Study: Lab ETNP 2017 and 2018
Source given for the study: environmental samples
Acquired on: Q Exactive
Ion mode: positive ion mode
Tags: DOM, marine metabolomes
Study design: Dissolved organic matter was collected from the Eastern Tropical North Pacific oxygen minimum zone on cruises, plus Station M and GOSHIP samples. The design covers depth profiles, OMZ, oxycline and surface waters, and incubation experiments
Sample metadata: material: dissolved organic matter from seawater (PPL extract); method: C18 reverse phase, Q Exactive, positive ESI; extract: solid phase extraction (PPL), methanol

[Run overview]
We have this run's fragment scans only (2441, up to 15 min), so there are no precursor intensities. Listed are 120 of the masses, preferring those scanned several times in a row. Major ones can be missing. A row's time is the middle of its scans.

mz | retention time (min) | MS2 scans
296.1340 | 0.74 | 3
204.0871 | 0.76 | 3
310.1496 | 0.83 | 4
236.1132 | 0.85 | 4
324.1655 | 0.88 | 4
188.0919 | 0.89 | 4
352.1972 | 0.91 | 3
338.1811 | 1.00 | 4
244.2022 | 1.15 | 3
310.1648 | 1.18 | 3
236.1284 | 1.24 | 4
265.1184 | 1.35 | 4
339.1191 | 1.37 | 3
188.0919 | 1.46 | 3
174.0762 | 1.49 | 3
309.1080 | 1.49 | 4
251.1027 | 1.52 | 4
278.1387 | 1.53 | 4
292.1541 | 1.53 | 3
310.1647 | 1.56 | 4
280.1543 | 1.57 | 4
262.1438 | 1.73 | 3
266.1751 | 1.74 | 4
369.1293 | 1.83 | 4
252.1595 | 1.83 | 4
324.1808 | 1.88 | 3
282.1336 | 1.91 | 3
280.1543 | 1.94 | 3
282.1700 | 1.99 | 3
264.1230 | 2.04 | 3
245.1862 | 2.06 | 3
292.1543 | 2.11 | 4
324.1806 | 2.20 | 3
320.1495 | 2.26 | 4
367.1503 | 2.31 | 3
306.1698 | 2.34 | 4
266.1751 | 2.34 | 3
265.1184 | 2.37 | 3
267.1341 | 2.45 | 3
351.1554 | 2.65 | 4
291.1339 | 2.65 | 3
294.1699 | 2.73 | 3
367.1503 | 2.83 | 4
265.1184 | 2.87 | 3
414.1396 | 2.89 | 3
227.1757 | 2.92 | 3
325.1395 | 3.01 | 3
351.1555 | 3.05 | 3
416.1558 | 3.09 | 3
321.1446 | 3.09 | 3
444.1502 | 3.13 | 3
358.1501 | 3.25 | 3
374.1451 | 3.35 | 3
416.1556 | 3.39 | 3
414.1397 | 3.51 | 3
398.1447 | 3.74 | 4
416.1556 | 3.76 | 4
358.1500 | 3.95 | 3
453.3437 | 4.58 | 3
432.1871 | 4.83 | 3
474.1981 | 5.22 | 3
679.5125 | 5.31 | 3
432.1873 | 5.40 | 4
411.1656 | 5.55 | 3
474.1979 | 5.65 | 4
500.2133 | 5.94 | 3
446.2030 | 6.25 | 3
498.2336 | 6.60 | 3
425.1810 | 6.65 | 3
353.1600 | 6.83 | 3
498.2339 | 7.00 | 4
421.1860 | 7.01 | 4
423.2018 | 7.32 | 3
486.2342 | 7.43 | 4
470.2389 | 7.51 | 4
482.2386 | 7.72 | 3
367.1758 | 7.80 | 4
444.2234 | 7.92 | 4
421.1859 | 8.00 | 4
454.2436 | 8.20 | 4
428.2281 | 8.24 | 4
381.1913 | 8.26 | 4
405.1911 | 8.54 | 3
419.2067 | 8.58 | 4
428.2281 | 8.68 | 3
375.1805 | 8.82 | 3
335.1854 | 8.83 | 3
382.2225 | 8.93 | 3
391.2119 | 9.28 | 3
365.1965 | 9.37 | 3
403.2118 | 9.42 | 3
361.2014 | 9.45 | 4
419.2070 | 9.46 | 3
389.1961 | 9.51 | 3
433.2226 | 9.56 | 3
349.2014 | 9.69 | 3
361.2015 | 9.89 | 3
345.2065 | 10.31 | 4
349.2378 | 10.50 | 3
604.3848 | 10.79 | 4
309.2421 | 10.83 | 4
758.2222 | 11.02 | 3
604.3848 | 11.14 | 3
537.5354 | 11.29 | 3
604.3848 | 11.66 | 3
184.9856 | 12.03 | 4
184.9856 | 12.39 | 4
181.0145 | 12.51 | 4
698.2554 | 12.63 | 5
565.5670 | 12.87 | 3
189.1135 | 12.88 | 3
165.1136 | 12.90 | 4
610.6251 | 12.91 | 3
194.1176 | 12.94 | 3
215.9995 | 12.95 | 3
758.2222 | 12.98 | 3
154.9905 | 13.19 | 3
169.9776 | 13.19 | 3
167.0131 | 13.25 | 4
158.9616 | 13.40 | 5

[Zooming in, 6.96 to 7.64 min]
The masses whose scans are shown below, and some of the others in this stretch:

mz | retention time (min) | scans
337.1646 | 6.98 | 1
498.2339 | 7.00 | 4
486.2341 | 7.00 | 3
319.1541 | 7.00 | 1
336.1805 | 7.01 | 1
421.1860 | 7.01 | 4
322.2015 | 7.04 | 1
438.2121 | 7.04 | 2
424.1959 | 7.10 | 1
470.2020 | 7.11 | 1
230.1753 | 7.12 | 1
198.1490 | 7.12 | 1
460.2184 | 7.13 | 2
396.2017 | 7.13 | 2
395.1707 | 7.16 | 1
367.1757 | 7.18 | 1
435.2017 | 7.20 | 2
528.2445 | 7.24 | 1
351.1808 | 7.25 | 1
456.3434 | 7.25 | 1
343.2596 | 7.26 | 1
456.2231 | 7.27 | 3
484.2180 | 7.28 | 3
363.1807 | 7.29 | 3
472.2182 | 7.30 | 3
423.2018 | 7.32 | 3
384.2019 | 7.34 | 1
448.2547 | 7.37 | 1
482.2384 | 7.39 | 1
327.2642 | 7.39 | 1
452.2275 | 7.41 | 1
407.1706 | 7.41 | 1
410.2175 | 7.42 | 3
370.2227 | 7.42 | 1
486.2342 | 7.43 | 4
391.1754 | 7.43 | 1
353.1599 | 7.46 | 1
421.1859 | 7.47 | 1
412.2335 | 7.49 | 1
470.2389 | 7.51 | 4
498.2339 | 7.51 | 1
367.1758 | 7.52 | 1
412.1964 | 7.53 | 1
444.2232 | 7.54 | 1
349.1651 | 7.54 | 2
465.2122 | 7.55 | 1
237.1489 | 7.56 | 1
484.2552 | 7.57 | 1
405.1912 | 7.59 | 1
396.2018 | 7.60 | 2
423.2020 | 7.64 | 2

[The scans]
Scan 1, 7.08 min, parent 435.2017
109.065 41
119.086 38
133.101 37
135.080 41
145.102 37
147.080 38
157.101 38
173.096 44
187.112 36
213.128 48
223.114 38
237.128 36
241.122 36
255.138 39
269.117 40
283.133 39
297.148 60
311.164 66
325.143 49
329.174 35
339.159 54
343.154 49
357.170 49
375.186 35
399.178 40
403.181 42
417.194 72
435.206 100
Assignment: Ion C23H31O8+, likely [M+H]+ of C23H30O8; structure open.
Peaks:
- 109.065: C7H9O+
- 119.086: C9H11+
- 133.101: C10H13+
- 135.080: C9H11O+
- 145.102: C11H13+
- 147.080: C10H11O+
- 157.101: C12H13+
- 173.096: C12H13O+
- 187.112: C13H15O+
- 213.128: C15H17O+
- 237.128: C17H17O+ (C6H14O7 lost)
- 241.122: C16H17O2+ (C7H14O6 lost)
- 255.138: C17H19O2+ (C6H12O6 lost)
- 269.117: C17H17O3+ (C6H14O5 lost)
- 283.133: C18H19O3+ (C5H12O5 lost)
- 297.148: C19H21O3+ (C4H10O5 lost)
- 311.164: C20H23O3+ (C3H8O5 lost)
- 325.143: C20H21O4+
- 329.174: C20H25O4+ (C3H6O4 lost)
- 339.159: C21H23O4+
- 343.154: C20H23O5+ (C3H8O3 lost)
- 357.170: C21H25O5+ (C2H6O3 lost)
- 435.206: C23H31O8+ (precursor)

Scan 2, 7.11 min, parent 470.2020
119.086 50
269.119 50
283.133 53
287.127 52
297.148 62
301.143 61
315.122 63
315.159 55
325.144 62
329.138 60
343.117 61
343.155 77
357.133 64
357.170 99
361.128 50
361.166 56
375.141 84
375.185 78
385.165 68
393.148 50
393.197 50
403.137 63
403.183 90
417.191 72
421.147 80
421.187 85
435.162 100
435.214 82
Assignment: Composition C22H32NO10+; not identified further.
Peaks:
- 119.086: C9H11+
- 287.127: C17H19O4+ (C5H13NO6 lost)
- 297.148: C19H21O3+
- 301.143: C18H21O4+ (C4H11NO6 lost)
- 315.159: C19H23O4+ (C3H9NO6 lost)
- 325.144: C20H21O4+
- 329.138: C19H21O5+
- 343.117: C19H19O6+
- 343.155: C20H23O5+
- 357.133: C20H21O6+
- 357.170: C21H25O5+
- 361.128: C19H21O7+
- 361.166: C20H25O6+ (C2H7NO4 lost)
- 403.137: C21H23O8+
- 403.183: C18H29NO9+•

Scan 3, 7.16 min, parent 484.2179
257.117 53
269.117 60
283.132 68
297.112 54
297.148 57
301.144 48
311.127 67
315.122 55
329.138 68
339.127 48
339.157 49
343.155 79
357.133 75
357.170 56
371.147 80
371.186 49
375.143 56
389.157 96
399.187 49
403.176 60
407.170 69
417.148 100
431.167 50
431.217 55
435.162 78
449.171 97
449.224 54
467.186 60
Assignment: Composition C23H34NO10+; not identified further. This scan alone may not settle the call.
Peaks:
- 257.117: C16H17O3+
- 301.144: C18H21O4+ (C5H13NO6 lost)
- 343.155: C20H23O5+
- 357.133: C20H21O6+
- 357.170: C21H25O5+
- 371.186: C22H27O5+
- 375.143: C20H23O7+
- 399.187: C19H29NO8+•
- 403.176: C22H27O7+
- 407.170: C21H27O8+ (C2H7NO2 lost)
- 431.217: C20H33NO9+•

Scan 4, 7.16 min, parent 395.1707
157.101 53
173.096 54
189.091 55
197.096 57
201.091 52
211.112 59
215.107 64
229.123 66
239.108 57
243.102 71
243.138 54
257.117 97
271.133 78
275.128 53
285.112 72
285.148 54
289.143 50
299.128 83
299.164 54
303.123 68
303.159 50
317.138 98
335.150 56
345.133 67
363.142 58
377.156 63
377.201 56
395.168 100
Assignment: Ion C20H27O8+, likely [M+H]+ of C20H26O8; structure open.
Peaks:
- 157.101: C12H13+
- 173.096: C12H13O+
- 189.091: C12H13O2+
- 197.096: C14H13O+ (C6H14O7 lost)
- 201.091: C13H13O2+ (C7H14O6 lost)
- 211.112: C15H15O+ (C5H12O7 lost)
- 215.107: C14H15O2+ (C6H12O6 lost)
- 229.123: C15H17O2+ (C5H10O6 lost)
- 243.102: C15H15O3+ (C5H12O5 lost)
- 243.138: C16H19O2+ (C4H8O6 lost)
- 257.117: C16H17O3+ (C4H10O5 lost)
- 271.133: C17H19O3+ (C3H8O5 lost)
- 275.128: C16H19O4+ (C4H8O4 lost)
- 285.112: C17H17O4+
- 285.148: C18H21O3+ (C2H6O5 lost)
- 289.143: C17H21O4+ (C3H6O4 lost)
- 299.128: C18H19O4+
- 299.164: C19H23O3+ (CH4O5 lost)
- 303.123: C17H19O5+ (C3H8O3 lost)
- 303.159: C18H23O4+ (C2H4O4 lost)
- 317.138: C18H21O5+ (C2H6O3 lost)
- 335.150: C18H23O6+ (C2H4O2 lost)
- 345.133: C19H21O6+
- 395.168: C20H27O8+ (precursor)

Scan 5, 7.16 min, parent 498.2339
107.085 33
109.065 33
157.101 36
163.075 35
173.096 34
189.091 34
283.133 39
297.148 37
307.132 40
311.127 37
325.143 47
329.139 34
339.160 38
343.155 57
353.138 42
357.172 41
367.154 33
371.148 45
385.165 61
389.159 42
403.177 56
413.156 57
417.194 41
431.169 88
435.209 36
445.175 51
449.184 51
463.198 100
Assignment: Composition C24H36NO10+; not identified further.
Peaks:
- 107.085: C8H11+
- 109.065: C7H9O+
- 157.101: C12H13+
- 163.075: C10H11O2+
- 173.096: C12H13O+
- 189.091: C12H13O2+
- 339.160: C21H23O4+
- 353.138: C21H21O5+
- 357.172: C21H25O5+
- 367.154: C22H23O5+
- 371.148: C21H23O6+
- 385.165: C22H25O6+
- 389.159: C21H25O7+
- 403.177: C22H27O7+
- 431.169: C23H27O8+
- 435.209: C19H33NO10+•
- 463.198: C24H31O9+ (H2O + NH3 lost)

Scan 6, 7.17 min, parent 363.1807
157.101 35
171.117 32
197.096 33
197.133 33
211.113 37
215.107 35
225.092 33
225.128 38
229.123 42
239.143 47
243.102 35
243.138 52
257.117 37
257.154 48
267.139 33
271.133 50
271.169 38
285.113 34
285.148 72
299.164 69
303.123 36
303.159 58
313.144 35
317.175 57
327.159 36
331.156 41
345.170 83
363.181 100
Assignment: Composition C20H27O6+; not identified further.
Peaks:
- 157.101: C12H13+
- 171.117: C13H15+ (C7H12O6 lost)
- 197.096: C14H13O+ (C6H14O5 lost)
- 197.133: C15H17+ (C5H10O6 lost)
- 211.113: C15H15O+ (C5H12O5 lost)
- 215.107: C14H15O2+ (C6H12O4 lost)
- 225.128: C16H17O+ (C4H10O5 lost)
- 229.123: C15H17O2+ (C5H10O4 lost)
- 239.143: C17H19O+ (C3H8O5 lost)
- 243.102: C15H15O3+ (C5H12O3 lost)
- 243.138: C16H19O2+ (C4H8O4 lost)
- 257.117: C16H17O3+ (C4H10O3 lost)
- 257.154: C17H21O2+ (C3H6O4 lost)
- 267.139: C18H19O2+
- 271.133: C17H19O3+ (C3H8O3 lost)
- 271.169: C18H23O2+ (C2H4O4 lost)
- 285.113: C17H17O4+
- 285.148: C18H21O3+ (C2H6O3 lost)
- 299.164: C19H23O3+ (CH2O2 + H2O lost)
- 303.123: C17H19O5+ (C3H8O lost)
- 303.159: C18H23O4+ (C2H4O2 lost)
- 313.144: C19H21O4+
- 317.175: C19H25O4+ (CH2O2 lost)
- 327.159: C20H23O4+ (2 H2O lost)
- 331.156: C19H23O5+ (CH4O lost)
- 345.170: C20H25O5+ (H2O lost)
- 363.181: C20H27O6+ (precursor)

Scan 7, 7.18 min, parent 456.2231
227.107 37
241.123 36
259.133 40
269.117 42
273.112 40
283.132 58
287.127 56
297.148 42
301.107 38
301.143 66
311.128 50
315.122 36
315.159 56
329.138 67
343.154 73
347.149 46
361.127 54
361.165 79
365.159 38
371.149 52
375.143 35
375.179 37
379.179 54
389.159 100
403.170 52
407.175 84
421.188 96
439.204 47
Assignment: Ion C22H34NO9+, likely [M+NH4]+ of C22H30O9; structure open.
Peaks:
- 227.107: C15H15O2+
- 241.123: C16H17O2+
- 259.133: C16H19O3+ (C6H15NO6 lost)
- 297.148: C19H21O3+
- 311.128: C19H19O4+
- 315.159: C19H23O4+
- 329.138: C19H21O5+
- 343.154: C20H23O5+
- 347.149: C19H23O6+
- 361.127: C19H21O7+
- 361.165: C20H25O6+
- 365.159: C19H25O7+ (C3H9NO2 lost)
- 371.149: C21H23O6+
- 375.143: C20H23O7+
- 375.179: C21H27O6+
- 389.159: C21H25O7+
- 421.188: C22H29O8+ (H2O + NH3 lost)

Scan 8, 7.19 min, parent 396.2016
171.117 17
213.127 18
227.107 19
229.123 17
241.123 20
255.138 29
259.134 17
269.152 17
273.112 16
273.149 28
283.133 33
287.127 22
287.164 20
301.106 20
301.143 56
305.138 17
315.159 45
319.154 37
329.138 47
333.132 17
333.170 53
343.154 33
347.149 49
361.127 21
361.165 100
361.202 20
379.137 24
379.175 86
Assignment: Ion C20H30NO7+, likely [M+NH4]+ of C20H26O7; structure open.
Peaks:
- 171.117: C13H15+
- 213.127: C15H17O+ (C5H13NO6 lost)
- 229.123: C15H17O2+ (C5H13NO5 lost)
- 255.138: C17H19O2+
- 259.134: C16H19O3+ (C4H11NO4 lost)
- 273.149: C17H21O3+ (C3H9NO4 lost)
- 283.133: C18H19O3+
- 287.127: C17H19O4+
- 287.164: C18H23O3+ (C2H7NO4 lost)
- 301.106: C17H17O5+
- 301.143: C18H21O4+
- 305.138: C17H21O5+ (C3H9NO2 lost)
- 315.159: C19H23O4+
- 319.154: C18H23O5+ (C2H7NO2 lost)
- 329.138: C19H21O5+
- 333.132: C18H21O6+
- 333.170: C19H25O5+ (CH5NO2 lost)
- 343.154: C20H23O5+ (2 H2O + NH3 lost)
- 347.149: C19H23O6+
- 361.165: C20H25O6+ (H2O + NH3 lost)
- 379.175: C20H27O7+ (NH3 lost)

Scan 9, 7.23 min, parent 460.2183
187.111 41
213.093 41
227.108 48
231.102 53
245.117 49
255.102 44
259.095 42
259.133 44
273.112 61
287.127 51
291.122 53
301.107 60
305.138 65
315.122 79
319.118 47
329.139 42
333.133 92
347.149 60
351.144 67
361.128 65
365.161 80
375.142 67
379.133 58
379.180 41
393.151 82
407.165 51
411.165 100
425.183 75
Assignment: Best ion formula, uncertain: C21H34NO10+. This ion alone may not settle the call.
Peaks:
- 187.111: C13H15O+
- 227.108: C15H15O2+
- 231.102: C14H15O3+
- 245.117: C15H17O3+
- 315.122: C18H19O5+
- 329.139: C19H21O5+
- 333.133: C18H21O6+
- 347.149: C19H23O6+
- 351.144: C18H23O7+
- 361.128: C19H21O7+
- 411.165: C20H27O9+

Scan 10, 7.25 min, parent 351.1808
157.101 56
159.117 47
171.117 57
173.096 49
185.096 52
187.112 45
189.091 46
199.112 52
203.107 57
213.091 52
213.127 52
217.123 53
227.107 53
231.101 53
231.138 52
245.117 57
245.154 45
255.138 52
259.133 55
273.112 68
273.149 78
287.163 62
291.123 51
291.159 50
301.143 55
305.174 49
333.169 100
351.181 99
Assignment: Ion C19H27O6+, likely [M+H]+ of C19H26O6; structure open.
Peaks:
- 157.101: C12H13+ (C7H14O6 lost)
- 159.117: C12H15+ (C7H12O6 lost)
- 171.117: C13H15+ (C6H12O6 lost)
- 173.096: C12H13O+ (C7H14O5 lost)
- 185.096: C13H13O+ (C6H14O5 lost)
- 187.112: C13H15O+ (C6H12O5 lost)
- 189.091: C12H13O2+ (C7H14O4 lost)
- 199.112: C14H15O+ (C5H12O5 lost)
- 203.107: C13H15O2+ (C6H12O4 lost)
- 213.127: C15H17O+ (C4H10O5 lost)
- 217.123: C14H17O2+ (C5H10O4 lost)
- 231.101: C14H15O3+ (C5H12O3 lost)
- 231.138: C15H19O2+ (C4H8O4 lost)
- 245.117: C15H17O3+ (C4H10O3 lost)
- 245.154: C16H21O2+ (C3H6O4 lost)
- 255.138: C17H19O2+
- 259.133: C16H19O3+ (C3H8O3 lost)
- 273.112: C16H17O4+
- 273.149: C17H21O3+ (C2H6O3 lost)
- 287.163: C18H23O3+ (CH2O2 + H2O lost)
- 291.123: C16H19O5+ (C3H8O lost)
- 291.159: C17H23O4+ (C2H4O2 lost)
- 301.143: C18H21O4+
- 305.174: C18H25O4+ (CH2O2 lost)
- 333.169: C19H25O5+ (H2O lost)
- 351.181: C19H27O6+ (precursor)

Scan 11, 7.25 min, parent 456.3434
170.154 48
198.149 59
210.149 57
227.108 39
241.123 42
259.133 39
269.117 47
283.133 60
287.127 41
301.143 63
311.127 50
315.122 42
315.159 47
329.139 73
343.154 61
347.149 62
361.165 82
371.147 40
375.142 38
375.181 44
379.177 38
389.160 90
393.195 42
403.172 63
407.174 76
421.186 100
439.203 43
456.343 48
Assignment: Composition C24H46N3O5+; not identified further. This scan alone may not settle the call. Some main peaks are unassigned, so the spectrum may be mixed.

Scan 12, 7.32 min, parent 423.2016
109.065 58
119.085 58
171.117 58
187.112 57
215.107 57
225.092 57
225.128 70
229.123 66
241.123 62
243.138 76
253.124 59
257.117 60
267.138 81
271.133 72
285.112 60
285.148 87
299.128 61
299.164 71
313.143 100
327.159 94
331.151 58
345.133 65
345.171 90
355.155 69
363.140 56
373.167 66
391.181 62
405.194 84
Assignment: Ion C22H31O8+, likely [M+H]+ of C22H30O8; structure open.
Peaks:
- 109.065: C7H9O+
- 119.085: C9H11+
- 171.117: C13H15+
- 187.112: C13H15O+
- 215.107: C14H15O2+
- 225.128: C16H17O+ (C6H14O7 lost)
- 229.123: C15H17O2+ (C7H14O6 lost)
- 241.123: C16H17O2+ (C6H14O6 lost)
- 243.138: C16H19O2+ (C6H12O6 lost)
- 257.117: C16H17O3+ (C6H14O5 lost)
- 271.133: C17H19O3+ (C5H12O5 lost)
- 285.148: C18H21O3+ (C4H10O5 lost)
- 299.164: C19H23O3+ (C3H8O5 lost)
- 313.143: C19H21O4+
- 327.159: C20H23O4+
- 345.133: C19H21O6+
- 345.171: C20H25O5+ (C2H6O3 lost)
- 355.155: C21H23O5+

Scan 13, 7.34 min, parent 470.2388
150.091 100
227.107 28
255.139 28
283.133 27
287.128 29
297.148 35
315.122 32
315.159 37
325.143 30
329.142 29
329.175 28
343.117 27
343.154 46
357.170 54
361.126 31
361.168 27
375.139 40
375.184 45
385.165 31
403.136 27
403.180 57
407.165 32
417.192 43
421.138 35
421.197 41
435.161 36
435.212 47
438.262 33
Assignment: Composition C23H36NO9+; not identified further. Some main peaks are unassigned, so the spectrum may be mixed.

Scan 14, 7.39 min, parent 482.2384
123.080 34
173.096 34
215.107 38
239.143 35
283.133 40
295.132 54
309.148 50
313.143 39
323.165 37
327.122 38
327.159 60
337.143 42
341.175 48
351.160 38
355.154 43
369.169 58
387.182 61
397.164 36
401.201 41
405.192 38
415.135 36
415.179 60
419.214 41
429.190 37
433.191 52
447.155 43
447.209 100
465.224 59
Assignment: Composition C24H36NO9+; not identified further. This scan alone may not settle the call.

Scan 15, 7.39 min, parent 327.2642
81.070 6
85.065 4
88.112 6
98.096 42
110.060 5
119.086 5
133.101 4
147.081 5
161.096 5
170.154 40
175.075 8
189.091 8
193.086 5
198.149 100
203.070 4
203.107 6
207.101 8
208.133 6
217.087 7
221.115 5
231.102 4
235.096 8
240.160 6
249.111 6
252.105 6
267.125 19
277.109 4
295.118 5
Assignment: Best ion formula, uncertain: C18H35N2O3+.
Peaks:
- 81.070: C6H9+
- 88.112: C5H14N+
- 98.096: C6H12N+
- 110.060: C6H8NO+
- 119.086: C9H11+
- 147.081: C10H11O+
- 161.096: C11H13O+
- 170.154: C10H20NO+ (C8H15NO2 lost)
- 175.075: C11H11O2+
- 198.149: C11H20NO2+ (C7H15NO lost)
- 240.160: C13H22NO3+ (C5H13N lost)

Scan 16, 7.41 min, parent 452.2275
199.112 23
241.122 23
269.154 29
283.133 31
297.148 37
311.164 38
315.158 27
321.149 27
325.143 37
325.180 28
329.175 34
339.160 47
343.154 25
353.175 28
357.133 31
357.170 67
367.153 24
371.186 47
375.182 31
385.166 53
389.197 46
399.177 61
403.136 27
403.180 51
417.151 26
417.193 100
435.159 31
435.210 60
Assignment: Ion C23H34NO8+, likely [M+NH4]+ of C23H30O8; structure open.
Peaks:
- 199.112: C14H15O+
- 241.122: C16H17O2+
- 269.154: C18H21O2+ (C5H13NO6 lost)
- 311.164: C20H23O3+
- 315.158: C19H23O4+ (C4H11NO4 lost)
- 321.149: C21H21O3+
- 325.143: C20H21O4+
- 325.180: C21H25O3+
- 329.175: C20H25O4+ (C3H9NO4 lost)
- 339.160: C21H23O4+
- 343.154: C20H23O5+
- 353.175: C22H25O4+
- 357.133: C20H21O6+
- 357.170: C21H25O5+
- 367.153: C22H23O5+
- 371.186: C22H27O5+
- 375.182: C21H27O6+ (C2H7NO2 lost)
- 385.166: C22H25O6+
- 389.197: C22H29O6+ (CH5NO2 lost)
- 417.193: C23H29O7+ (H2O + NH3 lost)

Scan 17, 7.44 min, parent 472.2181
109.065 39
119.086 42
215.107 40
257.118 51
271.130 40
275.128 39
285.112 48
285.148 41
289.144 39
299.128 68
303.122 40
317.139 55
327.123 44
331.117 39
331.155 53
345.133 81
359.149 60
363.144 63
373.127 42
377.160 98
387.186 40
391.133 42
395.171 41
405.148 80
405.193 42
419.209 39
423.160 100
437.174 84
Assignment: Ion C22H34NO10+, likely [M+NH4]+ of C22H30O10; structure open.
Peaks:
- 109.065: C7H9O+
- 119.086: C9H11+
- 215.107: C14H15O2+
- 257.118: C16H17O3+
- 275.128: C16H19O4+ (C6H15NO6 lost)
- 289.144: C17H21O4+ (C5H13NO6 lost)
- 327.123: C19H19O5+
- 331.155: C19H23O5+
- 345.133: C19H21O6+
- 359.149: C20H23O6+
- 363.144: C19H23O7+
- 373.127: C20H21O7+
- 377.160: C20H25O7+
- 395.171: C20H27O8+ (C2H7NO2 lost)

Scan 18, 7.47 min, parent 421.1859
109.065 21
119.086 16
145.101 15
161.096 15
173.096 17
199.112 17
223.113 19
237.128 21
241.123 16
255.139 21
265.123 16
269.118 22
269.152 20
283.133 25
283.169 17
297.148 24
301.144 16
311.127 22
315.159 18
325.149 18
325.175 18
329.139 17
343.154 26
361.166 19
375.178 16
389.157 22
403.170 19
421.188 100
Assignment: Ion C22H29O8+, likely [M+H]+ of C22H28O8; structure open.
Peaks:
- 109.065: C7H9O+
- 119.086: C9H11+
- 145.101: C11H13+
- 161.096: C11H13O+
- 173.096: C12H13O+
- 199.112: C14H15O+
- 223.113: C16H15O+ (C6H14O7 lost)
- 237.128: C17H17O+ (C5H12O7 lost)
- 241.123: C16H17O2+ (C6H12O6 lost)
- 255.139: C17H19O2+ (C5H10O6 lost)
- 269.118: C17H17O3+ (C5H12O5 lost)
- 269.152: C18H21O2+ (C4H8O6 lost)
- 283.133: C18H19O3+ (C4H10O5 lost)
- 283.169: C19H23O2+ (C3H6O6 lost)
- 297.148: C19H21O3+ (C3H8O5 lost)
- 301.144: C18H21O4+ (C4H8O4 lost)
- 311.127: C19H19O4+
- 315.159: C19H23O4+ (C3H6O4 lost)
- 329.139: C19H21O5+ (C3H8O3 lost)
- 343.154: C20H23O5+ (C2H6O3 lost)
- 361.166: C20H25O6+ (C2H4O2 lost)
- 421.188: C22H29O8+ (precursor)

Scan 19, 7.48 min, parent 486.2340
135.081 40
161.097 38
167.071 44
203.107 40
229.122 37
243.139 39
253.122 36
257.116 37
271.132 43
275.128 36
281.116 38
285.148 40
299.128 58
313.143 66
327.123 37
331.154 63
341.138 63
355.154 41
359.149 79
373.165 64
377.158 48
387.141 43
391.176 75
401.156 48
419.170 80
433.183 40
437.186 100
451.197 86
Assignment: Ion C23H36NO10+, likely [M+NH4]+ of C23H32O10; structure open.
Peaks:
- 135.081: C9H11O+
- 161.097: C11H13O+
- 167.071: C9H11O3+
- 203.107: C13H15O2+
- 229.122: C15H17O2+
- 243.139: C16H19O2+
- 253.122: C17H17O2+
- 257.116: C16H17O3+
- 275.128: C16H19O4+
- 341.138: C20H21O5+
- 355.154: C21H23O5+
- 359.149: C20H23O6+
- 373.165: C21H25O6+
- 377.158: C20H25O7+
- 391.176: C21H27O7+
- 419.170: C22H27O8+
- 451.197: C23H31O9+ (H2O + NH3 lost)

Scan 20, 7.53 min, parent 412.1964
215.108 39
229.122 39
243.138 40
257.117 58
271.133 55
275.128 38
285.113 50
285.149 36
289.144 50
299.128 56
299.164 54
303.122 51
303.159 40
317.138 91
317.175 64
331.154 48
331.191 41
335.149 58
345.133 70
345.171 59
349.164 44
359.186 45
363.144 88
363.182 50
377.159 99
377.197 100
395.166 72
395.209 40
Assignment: Ion C20H30NO8+, likely [M+NH4]+ of C20H26O8; structure open.
Peaks:
- 215.108: C14H15O2+ (C6H15NO6 lost)
- 229.122: C15H17O2+ (C5H13NO6 lost)
- 243.138: C16H19O2+ (C4H11NO6 lost)
- 271.133: C17H19O3+
- 275.128: C16H19O4+ (C4H11NO4 lost)
- 285.113: C17H17O4+
- 285.149: C18H21O3+
- 289.144: C17H21O4+ (C3H9NO4 lost)
- 299.128: C18H19O4+
- 299.164: C19H23O3+
- 303.122: C17H19O5+
- 303.159: C18H23O4+ (C2H7NO4 lost)
- 317.138: C18H21O5+
- 317.175: C19H25O4+ (CH5NO4 lost)
- 331.154: C19H23O5+
- 335.149: C18H23O6+ (C2H7NO2 lost)
- 345.133: C19H21O6+
- 349.164: C19H25O6+ (CH5NO2 lost)
- 363.144: C19H23O7+
- 377.159: C20H25O7+ (H2O + NH3 lost)

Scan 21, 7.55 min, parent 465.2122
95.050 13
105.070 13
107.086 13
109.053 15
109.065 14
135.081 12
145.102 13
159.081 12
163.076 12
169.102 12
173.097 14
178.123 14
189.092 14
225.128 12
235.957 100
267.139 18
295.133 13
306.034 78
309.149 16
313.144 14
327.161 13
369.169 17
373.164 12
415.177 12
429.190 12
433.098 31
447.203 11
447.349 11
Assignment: Best ion formula, uncertain: C24H33O9+.
Peaks:
- 95.050: C6H7O+
- 105.070: C8H9+
- 107.086: C8H11+
- 109.065: C7H9O+
- 135.081: C9H11O+
- 145.102: C11H13+
- 159.081: C11H11O+
- 163.076: C10H11O2+
- 169.102: C13H13+
- 173.097: C12H13O+
- 189.092: C12H13O2+
- 225.128: C16H17O+
- 267.139: C18H19O2+ (C6H14O7 lost)
- 313.144: C19H21O4+ (C5H12O5 lost)
- 327.161: C20H23O4+ (C4H10O5 lost)
- 369.169: C22H25O5+
- 373.164: C21H25O6+ (C3H8O3 lost)
- 415.177: C23H27O7+
- 429.190: C24H29O7+ (2 H2O lost)
- 447.203: C24H31O8+ (H2O lost)
Candidates for C24H32O9 [M+H]+, with the chance of each:
- CC(=O)OC1CCC(C)=CC2OC(=O)C3(C)OC23C(O)C2C3(C)OC3CC(OC(C)=O)C12C, p=0.13
- Renillafoulin A, CC(=O)OC1CCC(C)=CC2OC(=O)C(C)C2(O)C(OC(C)=O)C2C(C)(O)C(=O)C=CC12C, p=0.12
- excavatolide E, CC(=O)OC1CC(O)C(C)C2C1(C)C1(OC(C)=O)CCC(C)=CC3OC(=O)C4(C)OC34C21O, p=0.06
- CC(=O)OC1CCC(C)=CC2OC(=O)C3(C)OC23C(OC(C)=O)C2C(C)(O)C(O)C=CC12C, p=0.05
- C=C1C(O)CC(OC(C)=O)C2(C)C(OC(C)=O)CCC(C)=CC3OC(=O)C4(C)OC34C(O)C12, p=0.04
- not listed, p=0.60

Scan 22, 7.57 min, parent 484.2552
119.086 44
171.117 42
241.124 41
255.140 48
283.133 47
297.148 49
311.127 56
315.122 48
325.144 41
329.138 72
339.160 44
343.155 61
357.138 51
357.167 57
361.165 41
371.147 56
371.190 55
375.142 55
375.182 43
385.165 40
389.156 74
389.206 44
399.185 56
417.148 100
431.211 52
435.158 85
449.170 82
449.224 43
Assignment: Composition C24H38NO9+; not identified further. This scan alone may not settle the call. Some main peaks are unassigned, so the spectrum may be mixed.

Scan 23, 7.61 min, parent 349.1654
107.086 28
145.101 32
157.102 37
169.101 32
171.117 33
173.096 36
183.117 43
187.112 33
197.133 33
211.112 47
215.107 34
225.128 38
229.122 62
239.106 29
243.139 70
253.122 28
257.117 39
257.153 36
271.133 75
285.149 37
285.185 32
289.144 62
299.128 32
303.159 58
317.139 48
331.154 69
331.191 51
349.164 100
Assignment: Composition C19H25O6+; not identified further.
Peaks:
- 107.086: C8H11+
- 145.101: C11H13+
- 157.102: C12H13+ (C7H12O6 lost)
- 169.101: C13H13+ (C6H12O6 lost)
- 171.117: C13H15+ (C6H10O6 lost)
- 173.096: C12H13O+ (C7H12O5 lost)
- 183.117: C14H15+ (C5H10O6 lost)
- 187.112: C13H15O+ (C6H10O5 lost)
- 197.133: C15H17+ (C4H8O6 lost)
- 211.112: C15H15O+ (C4H10O5 lost)
- 215.107: C14H15O2+ (C5H10O4 lost)
- 225.128: C16H17O+ (C3H8O5 lost)
- 229.122: C15H17O2+ (C4H8O4 lost)
- 239.106: C16H15O2+
- 243.139: C16H19O2+ (C3H6O4 lost)
- 253.122: C17H17O2+
- 257.117: C16H17O3+ (C3H8O3 lost)
- 257.153: C17H21O2+ (C2H4O4 lost)
- 271.133: C17H19O3+ (C2H6O3 lost)
- 285.149: C18H21O3+ (CH2O2 + H2O lost)
- 289.144: C17H21O4+ (C2H4O2 lost)
- 299.128: C18H19O4+
- 303.159: C18H23O4+ (CH2O2 lost)
- 317.139: C18H21O5+ (CH4O lost)
- 331.154: C19H23O5+ (H2O lost)
- 349.164: C19H25O6+ (precursor)

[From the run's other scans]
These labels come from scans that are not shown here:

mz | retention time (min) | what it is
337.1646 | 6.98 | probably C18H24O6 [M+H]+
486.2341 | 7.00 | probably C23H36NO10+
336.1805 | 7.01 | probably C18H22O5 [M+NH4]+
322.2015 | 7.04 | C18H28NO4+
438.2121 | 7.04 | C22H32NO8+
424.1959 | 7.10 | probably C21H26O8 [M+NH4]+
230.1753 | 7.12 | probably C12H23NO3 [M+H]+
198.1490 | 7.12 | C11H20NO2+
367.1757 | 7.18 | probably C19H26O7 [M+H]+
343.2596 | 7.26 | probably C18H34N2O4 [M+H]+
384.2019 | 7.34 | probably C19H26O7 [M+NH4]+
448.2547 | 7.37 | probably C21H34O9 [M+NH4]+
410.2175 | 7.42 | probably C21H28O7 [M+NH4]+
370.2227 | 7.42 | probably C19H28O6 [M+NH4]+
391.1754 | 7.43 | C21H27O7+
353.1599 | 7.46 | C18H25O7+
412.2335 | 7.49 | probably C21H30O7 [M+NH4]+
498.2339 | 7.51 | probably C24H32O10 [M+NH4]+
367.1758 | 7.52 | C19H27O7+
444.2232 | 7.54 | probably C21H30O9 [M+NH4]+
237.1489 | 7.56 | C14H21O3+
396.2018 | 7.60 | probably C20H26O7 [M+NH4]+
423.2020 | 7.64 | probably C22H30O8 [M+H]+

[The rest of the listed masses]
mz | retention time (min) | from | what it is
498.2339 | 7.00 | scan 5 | C24H36NO10+
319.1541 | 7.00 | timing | probably [M+H]+ of the molecule that gives 336.1805 (C18H22O5)
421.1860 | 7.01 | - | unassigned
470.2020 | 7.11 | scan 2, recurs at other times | C22H32NO10+ (perhaps background, or a peak's tail)
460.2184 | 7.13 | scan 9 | tentatively C21H34NO10+
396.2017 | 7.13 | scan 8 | probably C20H26O7 [M+NH4]+
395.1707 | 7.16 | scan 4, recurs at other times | probably C20H26O8 [M+H]+ (perhaps background, or a peak's tail)
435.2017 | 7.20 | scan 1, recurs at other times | probably C23H30O8 [M+H]+ (perhaps background, or a peak's tail)
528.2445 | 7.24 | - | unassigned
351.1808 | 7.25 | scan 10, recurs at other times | probably C19H26O6 [M+H]+ (perhaps background, or a peak's tail)
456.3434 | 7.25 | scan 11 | probably C24H46N3O5+ (the spectrum may be mixed)
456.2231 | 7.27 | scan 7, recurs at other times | probably C22H30O9 [M+NH4]+ (perhaps background, or a peak's tail)
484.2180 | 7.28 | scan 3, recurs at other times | probably C23H34NO10+ (perhaps background, or a peak's tail)
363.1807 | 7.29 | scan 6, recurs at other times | C20H27O6+ (perhaps background, or a peak's tail)
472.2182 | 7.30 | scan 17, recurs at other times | probably C22H30O10 [M+NH4]+ (perhaps background, or a peak's tail)
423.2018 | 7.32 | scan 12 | probably C22H30O8 [M+H]+
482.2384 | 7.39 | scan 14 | probably C24H36NO9+
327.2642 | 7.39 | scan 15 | tentatively C18H35N2O3+
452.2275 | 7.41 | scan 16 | probably C23H30O8 [M+NH4]+
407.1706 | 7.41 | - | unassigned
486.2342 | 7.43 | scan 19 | probably C23H32O10 [M+NH4]+
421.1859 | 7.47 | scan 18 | probably C22H28O8 [M+H]+
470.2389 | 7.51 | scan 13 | probably C23H36NO9+ (the spectrum may be mixed)
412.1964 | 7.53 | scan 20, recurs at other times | probably C20H26O8 [M+NH4]+ (perhaps background, or a peak's tail)
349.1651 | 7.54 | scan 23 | C19H25O6+
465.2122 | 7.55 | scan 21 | tentatively C24H33O9+
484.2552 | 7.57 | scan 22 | probably C24H38NO9+ (the spectrum may be mixed)
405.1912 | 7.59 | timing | probably [M+H-H2O]+ of the molecule that gives 423.2020 (C22H30O8)

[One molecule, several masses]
- At 7.01 min, 2 masses probably come from one molecule, C18H22O5: 336.1805 [M+NH4]+ and 319.1541 [M+H]+.
- At 7.64 min, 2 masses probably come from one molecule, C22H30O8: 423.2020 [M+H]+ and 405.1912 [M+H-H2O]+.